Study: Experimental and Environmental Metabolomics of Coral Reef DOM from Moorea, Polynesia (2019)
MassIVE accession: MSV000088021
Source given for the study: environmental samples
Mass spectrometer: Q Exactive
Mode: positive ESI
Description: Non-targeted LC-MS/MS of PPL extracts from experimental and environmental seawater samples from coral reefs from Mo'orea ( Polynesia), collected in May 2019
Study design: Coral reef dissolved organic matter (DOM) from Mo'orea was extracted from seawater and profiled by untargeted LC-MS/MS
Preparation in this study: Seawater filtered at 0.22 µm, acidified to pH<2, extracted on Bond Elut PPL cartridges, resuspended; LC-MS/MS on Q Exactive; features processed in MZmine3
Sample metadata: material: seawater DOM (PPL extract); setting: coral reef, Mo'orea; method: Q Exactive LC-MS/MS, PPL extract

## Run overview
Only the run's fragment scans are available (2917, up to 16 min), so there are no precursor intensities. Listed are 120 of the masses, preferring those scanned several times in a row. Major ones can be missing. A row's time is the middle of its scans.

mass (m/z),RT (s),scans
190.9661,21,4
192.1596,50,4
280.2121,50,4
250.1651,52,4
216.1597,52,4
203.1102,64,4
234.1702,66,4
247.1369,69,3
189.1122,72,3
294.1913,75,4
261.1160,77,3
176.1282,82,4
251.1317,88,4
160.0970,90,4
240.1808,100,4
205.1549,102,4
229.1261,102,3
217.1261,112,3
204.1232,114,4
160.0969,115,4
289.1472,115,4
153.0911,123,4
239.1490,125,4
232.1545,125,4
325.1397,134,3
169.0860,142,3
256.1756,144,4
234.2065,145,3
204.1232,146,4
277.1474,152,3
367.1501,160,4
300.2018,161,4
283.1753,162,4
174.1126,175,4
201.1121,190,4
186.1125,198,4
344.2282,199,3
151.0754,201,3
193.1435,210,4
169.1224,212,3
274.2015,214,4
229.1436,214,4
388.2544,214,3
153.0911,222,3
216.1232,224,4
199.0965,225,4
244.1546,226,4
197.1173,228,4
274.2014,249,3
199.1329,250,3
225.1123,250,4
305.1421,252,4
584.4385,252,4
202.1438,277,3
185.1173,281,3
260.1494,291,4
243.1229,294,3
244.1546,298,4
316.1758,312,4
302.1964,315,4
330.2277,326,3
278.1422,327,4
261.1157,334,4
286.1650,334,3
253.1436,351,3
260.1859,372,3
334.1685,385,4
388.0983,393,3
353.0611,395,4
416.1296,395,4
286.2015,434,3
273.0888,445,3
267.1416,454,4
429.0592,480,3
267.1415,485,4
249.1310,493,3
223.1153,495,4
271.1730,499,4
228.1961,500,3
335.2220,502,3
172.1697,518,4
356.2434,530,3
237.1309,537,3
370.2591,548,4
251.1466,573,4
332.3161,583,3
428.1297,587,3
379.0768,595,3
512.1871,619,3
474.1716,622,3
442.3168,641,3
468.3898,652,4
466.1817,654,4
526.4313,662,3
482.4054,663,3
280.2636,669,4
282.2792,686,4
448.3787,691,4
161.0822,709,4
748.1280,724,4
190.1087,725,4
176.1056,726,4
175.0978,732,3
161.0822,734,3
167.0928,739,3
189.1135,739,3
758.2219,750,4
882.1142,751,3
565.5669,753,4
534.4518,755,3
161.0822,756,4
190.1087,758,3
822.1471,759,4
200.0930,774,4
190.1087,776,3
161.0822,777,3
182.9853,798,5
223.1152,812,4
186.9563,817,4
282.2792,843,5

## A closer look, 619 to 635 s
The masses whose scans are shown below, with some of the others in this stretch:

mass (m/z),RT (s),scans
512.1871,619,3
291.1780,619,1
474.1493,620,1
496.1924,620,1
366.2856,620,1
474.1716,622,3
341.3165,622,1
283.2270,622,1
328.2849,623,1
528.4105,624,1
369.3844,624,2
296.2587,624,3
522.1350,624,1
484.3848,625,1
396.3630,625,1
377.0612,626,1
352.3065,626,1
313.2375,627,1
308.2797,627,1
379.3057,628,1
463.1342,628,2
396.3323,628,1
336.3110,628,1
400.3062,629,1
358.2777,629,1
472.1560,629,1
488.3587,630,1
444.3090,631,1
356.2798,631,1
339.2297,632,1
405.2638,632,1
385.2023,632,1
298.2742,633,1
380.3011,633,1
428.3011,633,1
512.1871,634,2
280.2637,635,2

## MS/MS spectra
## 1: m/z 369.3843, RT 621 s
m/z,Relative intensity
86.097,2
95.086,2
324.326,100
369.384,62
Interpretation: Likely Stearamidopropyl dimethylamine, CCCCCCCCCCCCCCCCCC(=O)NCCCN(C)C or a close isomer (C23H48N2O, [M+H]+). (p = 0.81). Likely class: Fatty Acyls.
Fragment ions:
- m/z 324.326 C21H42NO+ (C2H7N lost)
- m/z 369.384 precursor

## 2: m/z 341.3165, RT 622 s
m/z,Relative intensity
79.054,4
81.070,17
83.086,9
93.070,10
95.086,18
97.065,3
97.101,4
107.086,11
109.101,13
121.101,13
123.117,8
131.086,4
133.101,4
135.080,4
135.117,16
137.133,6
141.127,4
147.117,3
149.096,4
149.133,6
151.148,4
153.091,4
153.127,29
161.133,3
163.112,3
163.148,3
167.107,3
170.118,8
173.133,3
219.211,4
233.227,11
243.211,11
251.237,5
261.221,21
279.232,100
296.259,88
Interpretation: Losses from the precursor: C2H7N to 296.259. Fragments with one fitting formula: 170.118 C9H16NO2+, 153.127 C10H17O+, 149.133 C11H17+, 137.133 C10H17+, 135.117 C10H15+, 123.117 C9H15+, 109.101 C8H13+, 107.086 C8H11+, 95.086 C7H11+, 93.070 C7H9+, 83.086 C6H11+, 81.070 C6H9+. Tentative formulas, best first: C20H41N2O2+ 0.31. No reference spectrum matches.

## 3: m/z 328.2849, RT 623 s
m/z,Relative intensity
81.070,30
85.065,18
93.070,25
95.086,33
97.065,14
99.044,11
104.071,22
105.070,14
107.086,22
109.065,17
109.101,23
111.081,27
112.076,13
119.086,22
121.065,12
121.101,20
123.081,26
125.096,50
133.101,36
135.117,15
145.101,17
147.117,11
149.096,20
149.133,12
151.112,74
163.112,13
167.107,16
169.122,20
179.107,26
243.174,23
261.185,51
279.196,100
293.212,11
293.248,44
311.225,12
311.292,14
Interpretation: Best ion formula, uncertain: C19H38NO3+. (p = 0.75).
Fragment ions:
- m/z 81.070 C6H9+
- m/z 85.065 C5H9O+
- m/z 93.070 C7H9+
- m/z 95.086 C7H11+
- m/z 97.065 C6H9O+
- m/z 99.044 C5H7O2+
- m/z 105.070 C8H9+
- m/z 107.086 C8H11+
- m/z 109.065 C7H9O+
- m/z 109.101 C8H13+
- m/z 111.081 C7H11O+
- m/z 119.086 C9H11+
- m/z 121.065 C8H9O+
- m/z 125.096 C8H13O+
- m/z 135.117 C10H15+
- m/z 145.101 C11H13+
- m/z 147.117 C11H15+
- m/z 149.133 C11H17+
- m/z 151.112 C10H15O+
- m/z 163.112 C11H15O+
- m/z 167.107 C10H15O2+
- m/z 169.122 C10H17O2+
- m/z 179.107 C11H15O2+
- m/z 293.248 C19H33O2+ (H2O + NH3 lost)

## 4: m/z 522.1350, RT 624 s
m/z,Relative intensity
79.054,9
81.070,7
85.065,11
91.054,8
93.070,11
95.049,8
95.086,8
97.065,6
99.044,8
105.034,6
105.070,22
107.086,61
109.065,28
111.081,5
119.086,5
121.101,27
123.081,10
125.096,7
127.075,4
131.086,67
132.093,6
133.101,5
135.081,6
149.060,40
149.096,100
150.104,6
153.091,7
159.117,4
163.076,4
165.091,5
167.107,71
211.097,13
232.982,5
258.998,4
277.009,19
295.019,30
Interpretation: Fragments with one fitting formula: 167.107 C10H15O2+, 153.091 C9H13O2+, 131.086 C10H11+, 125.096 C8H13O+, 119.086 C9H11+, 111.081 C7H11O+, 109.065 C7H9O+, 107.086 C8H11+, 105.070 C8H9+, 99.044 C5H7O2+, 97.065 C6H9O+, 95.086 C7H11+, 95.049 C6H7O+, 93.070 C7H9+, 91.054 C7H7+, 85.065 C5H9O+, 81.070 C6H9+, 79.054 C6H7+. No confident formula. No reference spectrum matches.

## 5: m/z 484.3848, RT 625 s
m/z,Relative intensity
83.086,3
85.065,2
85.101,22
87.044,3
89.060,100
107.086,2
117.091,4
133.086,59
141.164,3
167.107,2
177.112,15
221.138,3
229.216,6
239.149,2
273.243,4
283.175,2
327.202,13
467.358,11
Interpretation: Tentatively CCCCCCCCCCOCCOCCOCCOCCOCCOCCOCCO or a related isomer (C24H50O8, [M+NH4]+). (p = 0.65). Likely class: Organooxygen compounds.
Fragment ions:
- m/z 85.101 C6H13+
- m/z 89.060 C4H9O2+
- m/z 117.091 C6H13O2+
- m/z 177.112 C8H17O4+
- m/z 229.216 C14H29O2+
- m/z 327.202 C14H31O8+
- m/z 467.358 C24H51O8+ (NH3 lost)

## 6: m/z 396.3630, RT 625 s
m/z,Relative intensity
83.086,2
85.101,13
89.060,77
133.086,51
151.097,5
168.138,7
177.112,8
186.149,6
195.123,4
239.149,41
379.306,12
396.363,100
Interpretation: Fragments with one fitting formula: 168.138 C10H18NO+, 151.097 C6H15O4+, 89.060 C4H9O2+, 85.101 C6H13+. No confident formula. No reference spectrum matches.

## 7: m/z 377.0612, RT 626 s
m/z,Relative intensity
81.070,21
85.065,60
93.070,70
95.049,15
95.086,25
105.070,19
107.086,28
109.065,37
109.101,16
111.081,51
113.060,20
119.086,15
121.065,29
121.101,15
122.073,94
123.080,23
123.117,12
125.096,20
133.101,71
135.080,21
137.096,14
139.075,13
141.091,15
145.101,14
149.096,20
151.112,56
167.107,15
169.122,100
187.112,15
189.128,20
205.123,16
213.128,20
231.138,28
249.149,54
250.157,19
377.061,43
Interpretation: Fragments with one fitting formula: 169.122 C10H17O2+, 167.107 C10H15O2+, 151.112 C10H15O+, 145.101 C11H13+, 141.091 C8H13O2+, 139.075 C8H11O2+, 137.096 C9H13O+, 125.096 C8H13O+, 123.117 C9H15+, 121.065 C8H9O+, 119.086 C9H11+, 113.060 C6H9O2+, 111.081 C7H11O+, 109.101 C8H13+, 109.065 C7H9O+, 107.086 C8H11+, 105.070 C8H9+, 95.086 C7H11+, 95.049 C6H7O+, 93.070 C7H9+, 85.065 C5H9O+, 81.070 C6H9+. Tentative formulas, best first: C16H18BrN4O2+ 0.31. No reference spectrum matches.

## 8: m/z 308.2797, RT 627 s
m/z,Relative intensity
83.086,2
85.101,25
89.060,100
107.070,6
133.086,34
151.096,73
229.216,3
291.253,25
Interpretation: Tentatively 2-[2-(2-decoxyethoxy)ethoxy]ethanol, CCCCCCCCCCOCCOCCOCCO or a related isomer (C16H34O4, [M+NH4]+). (p = 0.56). Likely class: Organooxygen compounds.
Fragment ions:
- m/z 85.101 C6H13+
- m/z 107.070 C4H11O3+
- m/z 151.096 C6H15O4+
- m/z 291.253 C16H35O4+ (NH3 lost)

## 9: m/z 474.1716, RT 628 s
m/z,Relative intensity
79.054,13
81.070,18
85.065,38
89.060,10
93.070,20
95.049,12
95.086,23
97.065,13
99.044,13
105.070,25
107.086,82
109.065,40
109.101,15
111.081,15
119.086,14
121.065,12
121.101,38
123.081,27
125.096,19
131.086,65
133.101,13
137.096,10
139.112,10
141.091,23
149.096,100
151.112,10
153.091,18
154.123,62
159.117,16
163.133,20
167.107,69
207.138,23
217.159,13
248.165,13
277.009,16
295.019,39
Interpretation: Fragments with one fitting formula: 167.107 C10H15O2+, 163.133 C8H19O3+, 159.117 C12H15+, 154.123 C9H16NO+, 153.091 C9H13O2+, 151.112 C10H15O+, 141.091 C8H13O2+, 139.112 C9H15O+, 137.096 C9H13O+, 131.086 C10H11+, 125.096 C8H13O+, 121.065 C8H9O+, 119.086 C9H11+, 111.081 C7H11O+, 109.101 C8H13+, 109.065 C7H9O+, 107.086 C8H11+, 105.070 C8H9+, 99.044 C5H7O2+, 97.065 C6H9O+, 95.086 C7H11+, 95.049 C6H7O+, 93.070 C7H9+, 89.060 C4H9O2+, 85.065 C5H9O+, 81.070 C6H9+, 79.054 C6H7+. Tentative formulas, best first: C19H28N3O11+ 0.47. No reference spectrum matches.

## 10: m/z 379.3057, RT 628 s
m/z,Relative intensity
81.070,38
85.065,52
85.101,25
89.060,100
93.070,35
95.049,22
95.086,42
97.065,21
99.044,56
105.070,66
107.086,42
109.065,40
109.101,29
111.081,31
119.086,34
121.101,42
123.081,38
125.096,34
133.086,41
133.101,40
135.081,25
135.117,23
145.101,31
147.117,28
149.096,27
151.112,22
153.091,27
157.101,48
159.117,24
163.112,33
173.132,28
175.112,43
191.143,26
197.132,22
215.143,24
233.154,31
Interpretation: Ion C20H43O6+, likely [M+H]+ of C20H42O6; structure open. This scan alone may not settle the call. (p = 0.90).
Fragment ions:
- m/z 81.070 C6H9+
- m/z 85.065 C5H9O+
- m/z 85.101 C6H13+
- m/z 89.060 C4H9O2+
- m/z 93.070 C7H9+
- m/z 95.049 C6H7O+
- m/z 95.086 C7H11+
- m/z 97.065 C6H9O+
- m/z 99.044 C5H7O2+
- m/z 105.070 C8H9+
- m/z 107.086 C8H11+
- m/z 109.065 C7H9O+
- m/z 109.101 C8H13+
- m/z 111.081 C7H11O+
- m/z 119.086 C9H11+
- m/z 125.096 C8H13O+
- m/z 135.117 C10H15+
- m/z 145.101 C11H13+
- m/z 147.117 C11H15+
- m/z 151.112 C10H15O+
- m/z 153.091 C9H13O2+
- m/z 157.101 C12H13+
- m/z 159.117 C12H15+
- m/z 163.112 C11H15O+
- m/z 173.132 C13H17+
- m/z 175.112 C12H15O+
- m/z 191.143 C13H19O+

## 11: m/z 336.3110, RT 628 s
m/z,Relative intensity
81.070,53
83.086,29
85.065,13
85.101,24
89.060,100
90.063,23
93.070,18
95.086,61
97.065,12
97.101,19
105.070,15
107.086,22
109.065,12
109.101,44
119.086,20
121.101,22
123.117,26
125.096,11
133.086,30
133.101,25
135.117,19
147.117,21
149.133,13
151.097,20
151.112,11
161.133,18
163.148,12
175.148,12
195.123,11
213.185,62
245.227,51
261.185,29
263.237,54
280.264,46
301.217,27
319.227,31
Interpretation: Ion C18H42NO4+, likely [M+NH4]+ of C18H38O4; structure open. (p = 0.76).
Fragment ions:
- m/z 81.070 C6H9+
- m/z 83.086 C6H11+
- m/z 85.065 C5H9O+
- m/z 85.101 C6H13+
- m/z 93.070 C7H9+
- m/z 95.086 C7H11+
- m/z 97.065 C6H9O+
- m/z 97.101 C7H13+
- m/z 105.070 C8H9+
- m/z 107.086 C8H11+
- m/z 109.065 C7H9O+
- m/z 109.101 C8H13+
- m/z 119.086 C9H11+
- m/z 123.117 C9H15+
- m/z 125.096 C8H13O+
- m/z 135.117 C10H15+
- m/z 147.117 C11H15+
- m/z 149.133 C11H17+
- m/z 151.097 C6H15O4+
- m/z 151.112 C10H15O+
- m/z 161.133 C12H17+
- m/z 163.148 C12H19+
- m/z 175.148 C13H19+

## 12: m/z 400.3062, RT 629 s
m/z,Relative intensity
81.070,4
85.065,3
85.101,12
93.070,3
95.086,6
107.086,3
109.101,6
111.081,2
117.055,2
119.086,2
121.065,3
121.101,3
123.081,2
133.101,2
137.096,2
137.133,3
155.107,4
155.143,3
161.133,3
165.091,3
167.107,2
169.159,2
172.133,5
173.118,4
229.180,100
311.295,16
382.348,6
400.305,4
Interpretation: Best ion formula, uncertain: C22H42NO5+. (p = 0.84).
Fragment ions:
- m/z 85.101 C6H13+
- m/z 95.086 C7H11+
- m/z 109.101 C8H13+
- m/z 155.107 C9H15O2+
- m/z 172.133 C9H18NO2+
- m/z 173.118 C9H17O3+
- m/z 229.180 C13H25O3+
- m/z 311.295 C20H39O2+ (C2H3NO3 lost)
- m/z 400.305 precursor

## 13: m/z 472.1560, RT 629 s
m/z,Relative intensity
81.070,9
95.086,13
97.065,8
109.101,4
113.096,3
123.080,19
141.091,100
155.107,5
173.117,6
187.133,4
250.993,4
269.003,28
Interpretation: Fragments with one fitting formula: 173.117 C9H17O3+, 155.107 C9H15O2+, 141.091 C8H13O2+, 97.065 C6H9O+, 95.086 C7H11+, 81.070 C6H9+. Tentative formulas, best first: C19H26N3O11+ 0.44; C28H23FNO5+ 0.19. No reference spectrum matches.

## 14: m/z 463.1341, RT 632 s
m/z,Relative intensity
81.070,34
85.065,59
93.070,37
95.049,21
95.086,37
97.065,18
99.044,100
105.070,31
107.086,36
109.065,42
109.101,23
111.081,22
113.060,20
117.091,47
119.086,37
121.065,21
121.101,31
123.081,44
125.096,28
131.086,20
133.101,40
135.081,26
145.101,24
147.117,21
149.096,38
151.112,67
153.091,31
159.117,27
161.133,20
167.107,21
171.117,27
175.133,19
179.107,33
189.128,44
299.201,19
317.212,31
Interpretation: Fragments with one fitting formula: 171.117 C13H15+, 167.107 C10H15O2+, 161.133 C12H17+, 159.117 C12H15+, 153.091 C9H13O2+, 151.112 C10H15O+, 147.117 C11H15+, 145.101 C11H13+, 131.086 C10H11+, 125.096 C8H13O+, 121.065 C8H9O+, 119.086 C9H11+, 117.091 C6H13O2+, 113.060 C6H9O2+, 111.081 C7H11O+, 109.101 C8H13+, 109.065 C7H9O+, 107.086 C8H11+, 105.070 C8H9+, 99.044 C5H7O2+, 97.065 C6H9O+, 95.086 C7H11+, 95.049 C6H7O+, 93.070 C7H9+, 85.065 C5H9O+, 81.070 C6H9+. Tentative formulas, best first: C21H23N2O10+ 0.14. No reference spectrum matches.

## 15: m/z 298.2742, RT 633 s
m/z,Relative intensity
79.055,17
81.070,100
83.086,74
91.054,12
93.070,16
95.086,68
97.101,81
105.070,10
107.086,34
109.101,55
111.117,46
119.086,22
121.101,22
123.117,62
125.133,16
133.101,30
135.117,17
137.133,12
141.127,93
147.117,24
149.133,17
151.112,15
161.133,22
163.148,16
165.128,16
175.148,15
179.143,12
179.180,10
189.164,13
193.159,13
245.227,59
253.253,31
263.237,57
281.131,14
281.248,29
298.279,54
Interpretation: The ion is C18H36NO2+. (p = 1.00). Likely class: Fatty Acyls.
Fragment ions:
- m/z 79.055 C6H7+
- m/z 81.070 C6H9+
- m/z 83.086 C6H11+
- m/z 91.054 C7H7+
- m/z 93.070 C7H9+
- m/z 95.086 C7H11+
- m/z 97.101 C7H13+
- m/z 105.070 C8H9+
- m/z 107.086 C8H11+
- m/z 109.101 C8H13+
- m/z 111.117 C8H15+
- m/z 119.086 C9H11+
- m/z 123.117 C9H15+
- m/z 125.133 C9H17+
- m/z 135.117 C10H15+
- m/z 137.133 C10H17+
- m/z 141.127 C9H17O+
- m/z 147.117 C11H15+
- m/z 149.133 C11H17+
- m/z 151.112 C10H15O+
- m/z 161.133 C12H17+
- m/z 163.148 C12H19+
- m/z 179.180 C13H23+
- m/z 245.227 C18H29+ (2 H2O + NH3 lost)
- m/z 253.253 C17H33O+ (CH3NO lost)
- m/z 263.237 C18H31O+ (H2O + NH3 lost)
- m/z 281.248 C18H33O2+ (NH3 lost)

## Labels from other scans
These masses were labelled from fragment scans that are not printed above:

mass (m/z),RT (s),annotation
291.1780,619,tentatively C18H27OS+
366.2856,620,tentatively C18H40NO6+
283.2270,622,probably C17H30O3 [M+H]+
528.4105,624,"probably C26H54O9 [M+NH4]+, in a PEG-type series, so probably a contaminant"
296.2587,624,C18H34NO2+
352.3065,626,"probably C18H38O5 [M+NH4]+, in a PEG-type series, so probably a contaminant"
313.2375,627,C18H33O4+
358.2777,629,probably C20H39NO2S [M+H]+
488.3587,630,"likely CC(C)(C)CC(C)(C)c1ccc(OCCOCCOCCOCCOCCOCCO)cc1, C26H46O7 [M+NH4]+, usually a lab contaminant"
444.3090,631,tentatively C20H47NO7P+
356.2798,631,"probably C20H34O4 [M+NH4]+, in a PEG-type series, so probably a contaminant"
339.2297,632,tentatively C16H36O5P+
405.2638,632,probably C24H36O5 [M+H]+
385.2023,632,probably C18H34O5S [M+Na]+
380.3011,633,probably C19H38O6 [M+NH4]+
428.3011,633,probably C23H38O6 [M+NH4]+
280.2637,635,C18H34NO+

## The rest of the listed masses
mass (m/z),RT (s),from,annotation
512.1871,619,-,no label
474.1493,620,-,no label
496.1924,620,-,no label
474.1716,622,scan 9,no label
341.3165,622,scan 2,no label
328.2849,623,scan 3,tentatively C19H38NO3+
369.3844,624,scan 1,"likely Stearamidopropyl dimethylamine or an isomer, C23H48N2O [M+H]+, usually a lab contaminant"
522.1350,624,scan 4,no label
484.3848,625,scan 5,"tentatively CCCCCCCCCCOCCOCCOCCOCCOCCOCCOCCO or an isomer, C24H50O8 [M+NH4]+, usually a lab contaminant"
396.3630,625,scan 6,no label
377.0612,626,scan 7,no label
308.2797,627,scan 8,"tentatively 2-[2-(2-decoxyethoxy)ethoxy]ethanol or an isomer, C16H34O4 [M+NH4]+, usually a lab contaminant"
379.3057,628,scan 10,probably C20H42O6 [M+H]+
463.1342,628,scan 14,no label
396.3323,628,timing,probably [M+NH4]+ of the molecule that gives 379.3057 (C20H42O6)
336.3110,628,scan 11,"probably C18H38O4 [M+NH4]+, in a PEG-type series, so probably a contaminant"
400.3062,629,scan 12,"tentatively C22H42NO5+, in a PEG-type series, so probably a contaminant"
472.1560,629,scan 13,no label
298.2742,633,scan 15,C18H36NO2+
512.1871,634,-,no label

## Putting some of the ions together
- At 628 s, 2 masses probably come from one molecule, C20H42O6: 379.3057 [M+H]+ and 396.3323 [M+NH4]+.